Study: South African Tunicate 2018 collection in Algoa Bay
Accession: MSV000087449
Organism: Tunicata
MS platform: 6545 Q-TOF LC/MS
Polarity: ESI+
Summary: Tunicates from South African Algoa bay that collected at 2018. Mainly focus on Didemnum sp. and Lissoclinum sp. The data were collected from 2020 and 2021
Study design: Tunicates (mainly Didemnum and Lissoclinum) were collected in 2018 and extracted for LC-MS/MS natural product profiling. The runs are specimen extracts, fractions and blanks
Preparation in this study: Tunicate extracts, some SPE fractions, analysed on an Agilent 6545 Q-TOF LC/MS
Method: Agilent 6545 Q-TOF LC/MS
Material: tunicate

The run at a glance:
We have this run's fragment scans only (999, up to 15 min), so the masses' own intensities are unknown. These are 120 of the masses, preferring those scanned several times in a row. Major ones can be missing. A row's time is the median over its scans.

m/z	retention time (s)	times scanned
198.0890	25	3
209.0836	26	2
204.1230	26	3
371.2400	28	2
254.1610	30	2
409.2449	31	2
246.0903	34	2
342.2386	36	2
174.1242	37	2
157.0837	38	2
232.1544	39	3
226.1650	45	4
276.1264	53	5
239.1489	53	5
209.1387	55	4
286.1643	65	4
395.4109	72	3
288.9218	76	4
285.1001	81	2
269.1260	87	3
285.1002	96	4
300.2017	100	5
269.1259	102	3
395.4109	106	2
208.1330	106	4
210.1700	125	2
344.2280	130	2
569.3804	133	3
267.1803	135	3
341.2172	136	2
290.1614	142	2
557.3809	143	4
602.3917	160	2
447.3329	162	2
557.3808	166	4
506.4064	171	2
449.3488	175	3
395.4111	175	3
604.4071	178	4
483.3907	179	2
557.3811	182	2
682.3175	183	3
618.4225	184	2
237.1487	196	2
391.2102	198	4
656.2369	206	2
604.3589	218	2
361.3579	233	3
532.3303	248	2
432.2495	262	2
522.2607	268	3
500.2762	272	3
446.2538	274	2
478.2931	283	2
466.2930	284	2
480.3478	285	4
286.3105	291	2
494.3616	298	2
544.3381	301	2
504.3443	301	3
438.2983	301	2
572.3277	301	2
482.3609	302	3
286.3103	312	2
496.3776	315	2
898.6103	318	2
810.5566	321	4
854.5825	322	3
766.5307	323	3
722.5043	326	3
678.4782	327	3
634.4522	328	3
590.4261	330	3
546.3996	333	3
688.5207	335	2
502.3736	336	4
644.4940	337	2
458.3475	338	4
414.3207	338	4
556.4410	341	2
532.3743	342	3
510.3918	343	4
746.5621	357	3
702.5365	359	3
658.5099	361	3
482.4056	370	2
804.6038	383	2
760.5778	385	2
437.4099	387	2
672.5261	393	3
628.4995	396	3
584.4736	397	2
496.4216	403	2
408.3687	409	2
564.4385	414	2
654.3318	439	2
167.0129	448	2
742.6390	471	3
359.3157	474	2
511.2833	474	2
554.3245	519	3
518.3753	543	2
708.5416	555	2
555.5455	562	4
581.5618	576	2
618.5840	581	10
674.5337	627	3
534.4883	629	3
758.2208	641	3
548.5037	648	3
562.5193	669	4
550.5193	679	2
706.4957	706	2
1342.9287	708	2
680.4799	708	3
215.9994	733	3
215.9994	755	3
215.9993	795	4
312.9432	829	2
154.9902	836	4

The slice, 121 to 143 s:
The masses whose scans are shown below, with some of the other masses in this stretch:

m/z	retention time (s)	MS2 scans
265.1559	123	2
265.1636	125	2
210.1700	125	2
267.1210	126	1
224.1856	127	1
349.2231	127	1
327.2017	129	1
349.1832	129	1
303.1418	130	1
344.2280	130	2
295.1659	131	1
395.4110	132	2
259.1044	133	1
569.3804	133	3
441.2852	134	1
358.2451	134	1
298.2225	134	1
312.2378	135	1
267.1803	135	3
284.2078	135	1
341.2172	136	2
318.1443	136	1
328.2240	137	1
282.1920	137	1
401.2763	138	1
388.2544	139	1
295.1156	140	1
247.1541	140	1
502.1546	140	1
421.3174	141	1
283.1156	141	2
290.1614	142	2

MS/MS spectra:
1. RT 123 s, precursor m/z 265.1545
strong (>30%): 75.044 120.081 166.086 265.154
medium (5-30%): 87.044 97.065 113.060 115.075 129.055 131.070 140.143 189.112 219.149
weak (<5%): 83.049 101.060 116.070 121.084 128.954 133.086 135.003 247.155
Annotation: Ion formula C14H21N2O3+; adduct and structure open. Likely class: Carboxylic acids and derivatives.
Peak formulas, by exact mass: 75.044: C3H7O2+; 87.044: C4H7O2+; 97.065: C6H9O+; 101.060: C5H9O2+; 113.060: C6H9O2+; 115.075: C6H11O2+; 120.081: C8H10N+; 129.055: C6H9O3+; 131.070: C6H11O3+; 140.143: C9H18N+; 166.086: C9H12NO2+; 219.149: C13H19N2O+; 265.154: C14H21N2O3+ precursor

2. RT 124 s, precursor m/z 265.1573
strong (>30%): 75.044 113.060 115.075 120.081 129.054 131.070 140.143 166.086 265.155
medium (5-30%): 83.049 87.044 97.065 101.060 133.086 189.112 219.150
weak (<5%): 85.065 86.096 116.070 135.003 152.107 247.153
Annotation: Fragments with one fitting formula: 140.143 C9H18N+, 133.086 C6H13O3+, 131.070 C6H11O3+, 115.075 C6H11O2+, 101.060 C5H9O2+, 97.065 C6H9O+, 87.044 C4H7O2+, 83.049 C5H7O+, 75.044 C3H7O2+.

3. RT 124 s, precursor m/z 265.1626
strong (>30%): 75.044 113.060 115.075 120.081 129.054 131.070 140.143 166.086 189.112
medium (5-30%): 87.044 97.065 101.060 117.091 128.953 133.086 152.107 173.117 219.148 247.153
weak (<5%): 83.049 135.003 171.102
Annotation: Fragments with one fitting formula: 173.117 C9H17O3+, 152.107 C9H14NO+, 140.143 C9H18N+, 133.086 C6H13O3+, 131.070 C6H11O3+, 115.075 C6H11O2+, 101.060 C5H9O2+, 97.065 C6H9O+.

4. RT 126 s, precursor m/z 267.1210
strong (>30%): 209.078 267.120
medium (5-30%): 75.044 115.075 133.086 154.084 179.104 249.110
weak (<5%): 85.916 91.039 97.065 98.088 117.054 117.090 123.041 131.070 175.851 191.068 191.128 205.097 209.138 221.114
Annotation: Fragments with one fitting formula: 133.086 C6H13O3+, 117.054 C5H9O3+, 115.075 C6H11O2+, 97.065 C6H9O+, 75.044 C3H7O2+. Tentative formulas, best first: C12H20NaO5+, score 0.20.

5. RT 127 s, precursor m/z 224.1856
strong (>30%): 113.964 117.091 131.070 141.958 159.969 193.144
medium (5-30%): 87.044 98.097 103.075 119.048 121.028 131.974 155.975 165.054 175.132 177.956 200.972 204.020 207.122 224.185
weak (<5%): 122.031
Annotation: C10H26NO4+; most likely C10H22O4 as [M+NH4]+. No structure assigned. Much of the strong signal is not assigned to this ion.

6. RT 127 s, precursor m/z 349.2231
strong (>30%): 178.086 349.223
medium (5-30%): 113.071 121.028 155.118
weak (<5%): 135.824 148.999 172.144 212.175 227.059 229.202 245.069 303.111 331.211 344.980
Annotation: C18H29N4O3+; most likely C18H28N4O3 as [M+H]+. No structure assigned. Likely class: Benzene and substituted derivatives.
Peak formulas, by exact mass: 113.071: C5H9N2O+; 121.028: C7H5O2+; 155.118: C8H15N2O+; 172.144: C8H18N3O+; 178.086: C10H12NO2+; 229.202: C11H25N4O+; 349.223: C18H29N4O3+ precursor

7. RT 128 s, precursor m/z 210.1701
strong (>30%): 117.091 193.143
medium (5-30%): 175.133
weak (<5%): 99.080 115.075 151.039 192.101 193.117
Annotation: C9H24NO4+; most likely C9H20O4 as [M+NH4]+. No structure assigned.
Peak formulas, by exact mass: 99.080: C6H11O+; 117.091: C6H13O2+; 175.133: C9H19O3+; 193.143: C9H21O4+
Structure candidates for C9H20O4 [M+NH4]+, most likely first: 1-[2-(2-hydroxypropoxy)propoxy]propan-2-ol, CC(O)COCC(C)OCC(C)O: 12%; 3-[3-(3-hydroxypropoxy)propoxy]propan-1-ol, OCCCOCCCOCCCO: 8%; something else: 80%

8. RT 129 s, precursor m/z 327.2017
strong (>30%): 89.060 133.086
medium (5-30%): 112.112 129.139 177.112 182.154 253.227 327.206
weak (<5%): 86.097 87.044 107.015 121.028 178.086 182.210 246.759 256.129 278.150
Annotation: [M+H]+ of C14H30O8: heptaethylene glycol, OCCOCCOCCOCCOCCOCCOCCO. Likely class: Organooxygen compounds.
Peak formulas, by exact mass: 89.060: C4H9O2+ (*CCOCCO); 133.086: C6H13O3+ (*CCOCCOCCO); 177.112: C8H17O4+ (*CCOCCOCCOCCO)
Structure candidates for C14H30O8 [M+H]+, most likely first: heptaethylene glycol, OCCOCCOCCOCCOCCOCCOCCO: 95%; something else: 5%

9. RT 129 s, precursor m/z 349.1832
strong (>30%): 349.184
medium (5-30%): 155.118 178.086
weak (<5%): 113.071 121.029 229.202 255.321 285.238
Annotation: Comes out with scan 8, and the two masses fit one molecule, C14H30O8, as [M+H]+ there and [M+Na]+ here. The ion is then C14H30NaO8+.

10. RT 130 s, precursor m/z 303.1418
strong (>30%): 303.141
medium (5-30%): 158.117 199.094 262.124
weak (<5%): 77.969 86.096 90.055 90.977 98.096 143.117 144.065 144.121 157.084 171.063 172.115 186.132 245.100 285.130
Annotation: Neutral losses: H2O to 285.130. Fragments with one fitting formula: 158.117 C8H16NO2+, 144.065 C6H10NO3+, 98.096 C6H12N+, 90.055 C3H8NO2+, 86.096 C5H12N+.

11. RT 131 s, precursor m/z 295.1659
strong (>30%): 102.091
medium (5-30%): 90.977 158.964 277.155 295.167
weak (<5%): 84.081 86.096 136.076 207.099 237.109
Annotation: C15H23N2O4+; most likely C15H22N2O4 as [M+H]+. No structure assigned.
Peak formulas, by exact mass: 86.096: C5H12N+; 102.091: C5H12NO+; 277.155: C15H21N2O3+; 295.167: C15H23N2O4+ precursor

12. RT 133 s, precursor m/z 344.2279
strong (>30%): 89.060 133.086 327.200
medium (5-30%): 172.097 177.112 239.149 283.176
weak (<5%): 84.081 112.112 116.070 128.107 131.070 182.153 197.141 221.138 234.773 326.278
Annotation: Comes out with scan 8, and together they fit one molecule, C14H30O8, as [M+H]+ there and [M+NH4]+ here. [M+NH4]+ of C14H30O8: heptaethylene glycol, OCCOCCOCCOCCOCCOCCOCCO. Likely class: Organooxygen compounds.
Peak formulas, by exact mass: 89.060: C4H9O2+ (*CCOCCO); 133.086: C6H13O3+ (*CCOCCOCCO); 172.097: C8H14NO3+; 177.112: C8H17O4+ (*CCOCCOCCOCCO); 239.149: C10H23O6+ (*OCCOCCOCCOCCOCCO); 283.176: C12H27O7+ (*OCCOCCOCCOCCOCCOCCO); 327.200: C14H31O8+
Structure candidates for C14H30O8 [M+NH4]+, most likely first: heptaethylene glycol, OCCOCCOCCOCCOCCOCCOCCO: 95%; something else: 5%

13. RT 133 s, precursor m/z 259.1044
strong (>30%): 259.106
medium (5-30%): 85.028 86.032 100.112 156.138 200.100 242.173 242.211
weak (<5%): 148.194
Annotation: Fragments with one fitting formula: 100.112 C6H14N+, 85.028 C4H5O2+.

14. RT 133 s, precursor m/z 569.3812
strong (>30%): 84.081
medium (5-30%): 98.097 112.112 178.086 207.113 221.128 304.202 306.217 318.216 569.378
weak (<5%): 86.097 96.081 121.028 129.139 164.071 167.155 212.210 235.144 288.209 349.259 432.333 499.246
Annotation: Fragments with one fitting formula: 112.112 C7H14N+, 98.097 C6H12N+, 84.081 C5H10N+.

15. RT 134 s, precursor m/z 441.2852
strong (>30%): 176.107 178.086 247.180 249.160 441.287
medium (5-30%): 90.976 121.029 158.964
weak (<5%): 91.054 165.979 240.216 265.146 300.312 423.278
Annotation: C25H37N4O3+; most likely C25H36N4O3 as [M+H]+. No structure assigned. Likely class: Benzene and substituted derivatives.
Peak formulas, by exact mass: 91.054: C7H7+; 121.029: C7H5O2+; 176.107: C11H14NO+; 178.086: C10H12NO2+; 247.180: C15H23N2O+; 249.160: C14H21N2O2+; 441.287: C25H37N4O3+ precursor

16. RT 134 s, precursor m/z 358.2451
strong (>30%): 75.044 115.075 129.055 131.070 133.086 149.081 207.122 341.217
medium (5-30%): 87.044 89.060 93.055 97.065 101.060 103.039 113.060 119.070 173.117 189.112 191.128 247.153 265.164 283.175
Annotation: Tentative composition C16H32N5O4+.
Peak formulas, by exact mass: 75.044: C3H7O2+; 87.044: C4H7O2+; 93.055: C3H9O3+; 97.065: C6H9O+; 101.060: C5H9O2+; 103.039: C4H7O3+; 113.060: C6H9O2+; 115.075: C6H11O2+; 119.070: C5H11O3+; 129.055: C6H9O3+; 131.070: C6H11O3+; 149.081: C6H13O4+; 173.117: C9H17O3+; 189.112: C9H17O4+; 341.217: C16H29N4O4+

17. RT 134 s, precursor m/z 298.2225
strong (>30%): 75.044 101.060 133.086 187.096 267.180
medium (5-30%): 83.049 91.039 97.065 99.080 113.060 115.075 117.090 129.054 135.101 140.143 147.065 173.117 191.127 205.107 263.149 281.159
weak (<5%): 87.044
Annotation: Neutral losses: CH5N to 267.180. Fragments with one fitting formula: 135.101 C6H15O3+, 97.065 C6H9O+, 91.039 C3H7O3+, 83.049 C5H7O+, 75.044 C3H7O2+.

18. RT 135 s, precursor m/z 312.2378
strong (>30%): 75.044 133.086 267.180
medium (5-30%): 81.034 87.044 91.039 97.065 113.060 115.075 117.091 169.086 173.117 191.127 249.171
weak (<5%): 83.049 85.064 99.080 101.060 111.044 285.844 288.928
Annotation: C14H34NO6+; most likely C14H30O6 as [M+NH4]+. No structure assigned.
Peak formulas, by exact mass: 75.044: C3H7O2+; 81.034: C5H5O+; 87.044: C4H7O2+; 91.039: C3H7O3+; 97.065: C6H9O+; 99.080: C6H11O+; 113.060: C6H9O2+; 115.075: C6H11O2+; 117.091: C6H13O2+; 133.086: C6H13O3+; 169.086: C9H13O3+; 267.180: C12H27O6+

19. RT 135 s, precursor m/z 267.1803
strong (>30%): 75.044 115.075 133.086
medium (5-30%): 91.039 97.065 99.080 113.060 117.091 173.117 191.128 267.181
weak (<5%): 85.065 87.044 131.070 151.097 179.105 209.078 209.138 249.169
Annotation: Ion formula C12H27O6+; adduct and structure open.
Peak formulas, by exact mass: 75.044: C3H7O2+; 91.039: C3H7O3+; 97.065: C6H9O+; 99.080: C6H11O+; 113.060: C6H9O2+; 115.075: C6H11O2+; 117.091: C6H13O2+; 133.086: C6H13O3+; 173.117: C9H17O3+; 191.128: C9H19O4+; 267.181: C12H27O6+ precursor

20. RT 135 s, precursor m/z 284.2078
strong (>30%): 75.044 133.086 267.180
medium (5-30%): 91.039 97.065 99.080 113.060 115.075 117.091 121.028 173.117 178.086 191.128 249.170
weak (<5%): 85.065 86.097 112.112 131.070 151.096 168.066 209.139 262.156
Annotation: C12H30NO6+; most likely C12H26O6 as [M+NH4]+. No structure assigned.
Peak formulas, by exact mass: 75.044: C3H7O2+; 91.039: C3H7O3+; 97.065: C6H9O+; 99.080: C6H11O+; 113.060: C6H9O2+; 115.075: C6H11O2+; 117.091: C6H13O2+; 133.086: C6H13O3+; 173.117: C9H17O3+; 191.128: C9H19O4+; 249.170: C12H25O5+; 267.180: C12H27O6+
Structure candidates for C12H26O6 [M+NH4]+, most likely first: 3-[2,3-bis(3-hydroxypropoxy)propoxy]propan-1-ol, OCCCOCC(COCCCO)OCCCO: 23%; 1-[2,3-bis(2-hydroxypropoxy)propoxy]propan-2-ol, CC(O)COCC(COCC(C)O)OCC(C)O: 10%; something else: 67%

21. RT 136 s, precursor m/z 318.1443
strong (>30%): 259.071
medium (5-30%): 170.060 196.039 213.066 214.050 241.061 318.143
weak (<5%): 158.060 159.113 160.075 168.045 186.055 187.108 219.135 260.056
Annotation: Ion formula C16H20N3O4+; adduct and structure open.
Peak formulas, by exact mass: 170.060: C11H8NO+; 213.066: C12H9N2O2+; 214.050: C12H8NO3+; 241.061: C13H9N2O3+; 259.071: C13H11N2O4+; 318.143: C16H20N3O4+ precursor

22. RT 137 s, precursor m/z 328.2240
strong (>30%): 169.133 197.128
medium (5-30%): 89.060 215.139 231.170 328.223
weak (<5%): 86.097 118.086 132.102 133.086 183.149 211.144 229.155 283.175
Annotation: Tentative composition C16H30N3O4+.
Peak formulas, by exact mass: 169.133: C9H17N2O+; 197.128: C10H17N2O2+; 215.139: C10H19N2O3+; 231.170: C11H23N2O3+; 328.223: C16H30N3O4+ precursor

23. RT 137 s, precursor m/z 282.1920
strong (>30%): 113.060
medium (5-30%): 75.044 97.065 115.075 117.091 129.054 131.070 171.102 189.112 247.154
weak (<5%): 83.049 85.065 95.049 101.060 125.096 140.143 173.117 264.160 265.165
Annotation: C12H28NO6+; most likely C12H24O6 as [M+NH4]+. No structure assigned.
Peak formulas, by exact mass: 75.044: C3H7O2+; 97.065: C6H9O+; 113.060: C6H9O2+; 115.075: C6H11O2+; 117.091: C6H13O2+; 129.054: C6H9O3+; 131.070: C6H11O3+; 171.102: C9H15O3+; 189.112: C9H17O4+; 247.154: C12H23O5+; 265.165: C12H25O6+

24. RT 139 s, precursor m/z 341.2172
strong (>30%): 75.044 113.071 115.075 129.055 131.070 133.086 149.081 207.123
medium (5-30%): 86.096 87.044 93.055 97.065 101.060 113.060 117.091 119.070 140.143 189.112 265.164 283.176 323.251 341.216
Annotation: C15H33O8+; most likely C15H32O8 as [M+H]+. No structure assigned.
Peak formulas, by exact mass: 75.044: C3H7O2+; 87.044: C4H7O2+; 93.055: C3H9O3+; 97.065: C6H9O+; 101.060: C5H9O2+; 113.060: C6H9O2+; 115.075: C6H11O2+; 117.091: C6H13O2+; 119.070: C5H11O3+; 129.055: C6H9O3+; 131.070: C6H11O3+; 133.086: C6H13O3+; 149.081: C6H13O4+; 207.123: C9H19O5+; 265.164: C12H25O6+; 283.176: C12H27O7+; 341.216: C15H33O8+ precursor

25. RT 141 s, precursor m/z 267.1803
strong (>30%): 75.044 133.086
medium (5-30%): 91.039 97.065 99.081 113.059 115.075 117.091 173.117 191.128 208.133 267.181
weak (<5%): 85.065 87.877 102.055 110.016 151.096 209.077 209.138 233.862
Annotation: Elutes with scan 20, and together they fit one molecule, C12H26O6, as [M+NH4]+ there and [M+H]+ here. So this ion is probably C12H27O6+.
Peak formulas, by exact mass: 75.044: C3H7O2+; 91.039: C3H7O3+; 97.065: C6H9O+; 99.081: C6H11O+; 113.059: C6H9O2+; 115.075: C6H11O2+; 117.091: C6H13O2+; 133.086: C6H13O3+; 173.117: C9H17O3+; 191.128: C9H19O4+; 209.138: C9H21O5+; 267.181: C12H27O6+ precursor
Structure candidates for C12H26O6 [M+H]+, most likely first: 1-[2,3-bis(2-hydroxypropoxy)propoxy]propan-2-ol, CC(O)COCC(COCC(C)O)OCC(C)O: 17%; CC(O)COCC(O)COCC(C)OCC(C)O (in silico): 7%; 3-[2,3-bis(3-hydroxypropoxy)propoxy]propan-1-ol, OCCCOCC(COCCCO)OCCCO: 4%; 2-[2,3-bis(2-hydroxypropoxy)propoxy]propan-1-ol, CC(O)COCC(COC(C)CO)OCC(C)O: 4%; something else: 68%

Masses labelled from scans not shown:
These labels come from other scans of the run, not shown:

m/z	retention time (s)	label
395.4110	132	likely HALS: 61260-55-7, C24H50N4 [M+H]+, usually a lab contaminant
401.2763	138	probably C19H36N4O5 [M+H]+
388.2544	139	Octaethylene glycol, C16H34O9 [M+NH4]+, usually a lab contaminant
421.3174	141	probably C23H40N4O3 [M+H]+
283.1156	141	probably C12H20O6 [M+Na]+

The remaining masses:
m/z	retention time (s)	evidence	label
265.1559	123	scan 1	C14H21N2O3+
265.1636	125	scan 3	unknown
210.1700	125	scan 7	probably C9H20O4 [M+NH4]+
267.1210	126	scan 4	unknown
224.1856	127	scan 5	probably C10H22O4 [M+NH4]+ (the spectrum may be mixed)
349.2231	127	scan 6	probably C18H28N4O3 [M+H]+
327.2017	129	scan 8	heptaethylene glycol, C14H30O8 [M+H]+, usually a lab contaminant
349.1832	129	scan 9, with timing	probably [M+Na]+ of the molecule that gives 327.2017 (heptaethylene glycol), usually a lab contaminant
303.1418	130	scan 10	unknown
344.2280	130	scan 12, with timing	probably [M+NH4]+ of the molecule that gives 327.2017 (heptaethylene glycol), usually a lab contaminant
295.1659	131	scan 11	probably C15H22N2O4 [M+H]+
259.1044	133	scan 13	unknown
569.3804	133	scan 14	unknown
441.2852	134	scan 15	probably C25H36N4O3 [M+H]+
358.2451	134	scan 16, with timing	tentatively C16H32N5O4+, though it may just be [M+NH4]+ of the molecule that gives 341.2172 (C15H32O8)
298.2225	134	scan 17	unknown
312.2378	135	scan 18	probably C14H30O6 [M+NH4]+
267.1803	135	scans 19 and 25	probably C12H26O6 [M+H]+
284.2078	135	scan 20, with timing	probably [M+NH4]+ of the molecule that gives 267.1803 (C12H26O6)
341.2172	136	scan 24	probably C15H32O8 [M+H]+
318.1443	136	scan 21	C16H20N3O4+
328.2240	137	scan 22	tentatively C16H30N3O4+
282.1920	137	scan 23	probably C12H24O6 [M+NH4]+
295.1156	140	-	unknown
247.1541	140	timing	probably [M+H-H2O]+ of the molecule that gives 282.1920 (C12H24O6)
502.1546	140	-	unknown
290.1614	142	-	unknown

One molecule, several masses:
- At 129 s, 3 masses probably come from one molecule, heptaethylene glycol (C14H30O8), usually a lab contaminant: 327.2017 [M+H]+, 349.1832 [M+Na]+ and 344.2280 [M+NH4]+.
- At 135 s, 2 masses probably come from one molecule, C12H26O6: 267.1803 [M+H]+ and 284.2078 [M+NH4]+.
- At 137 s, 2 masses probably come from one molecule, C12H24O6: 282.1920 [M+NH4]+ and 247.1541 [M+H-H2O]+.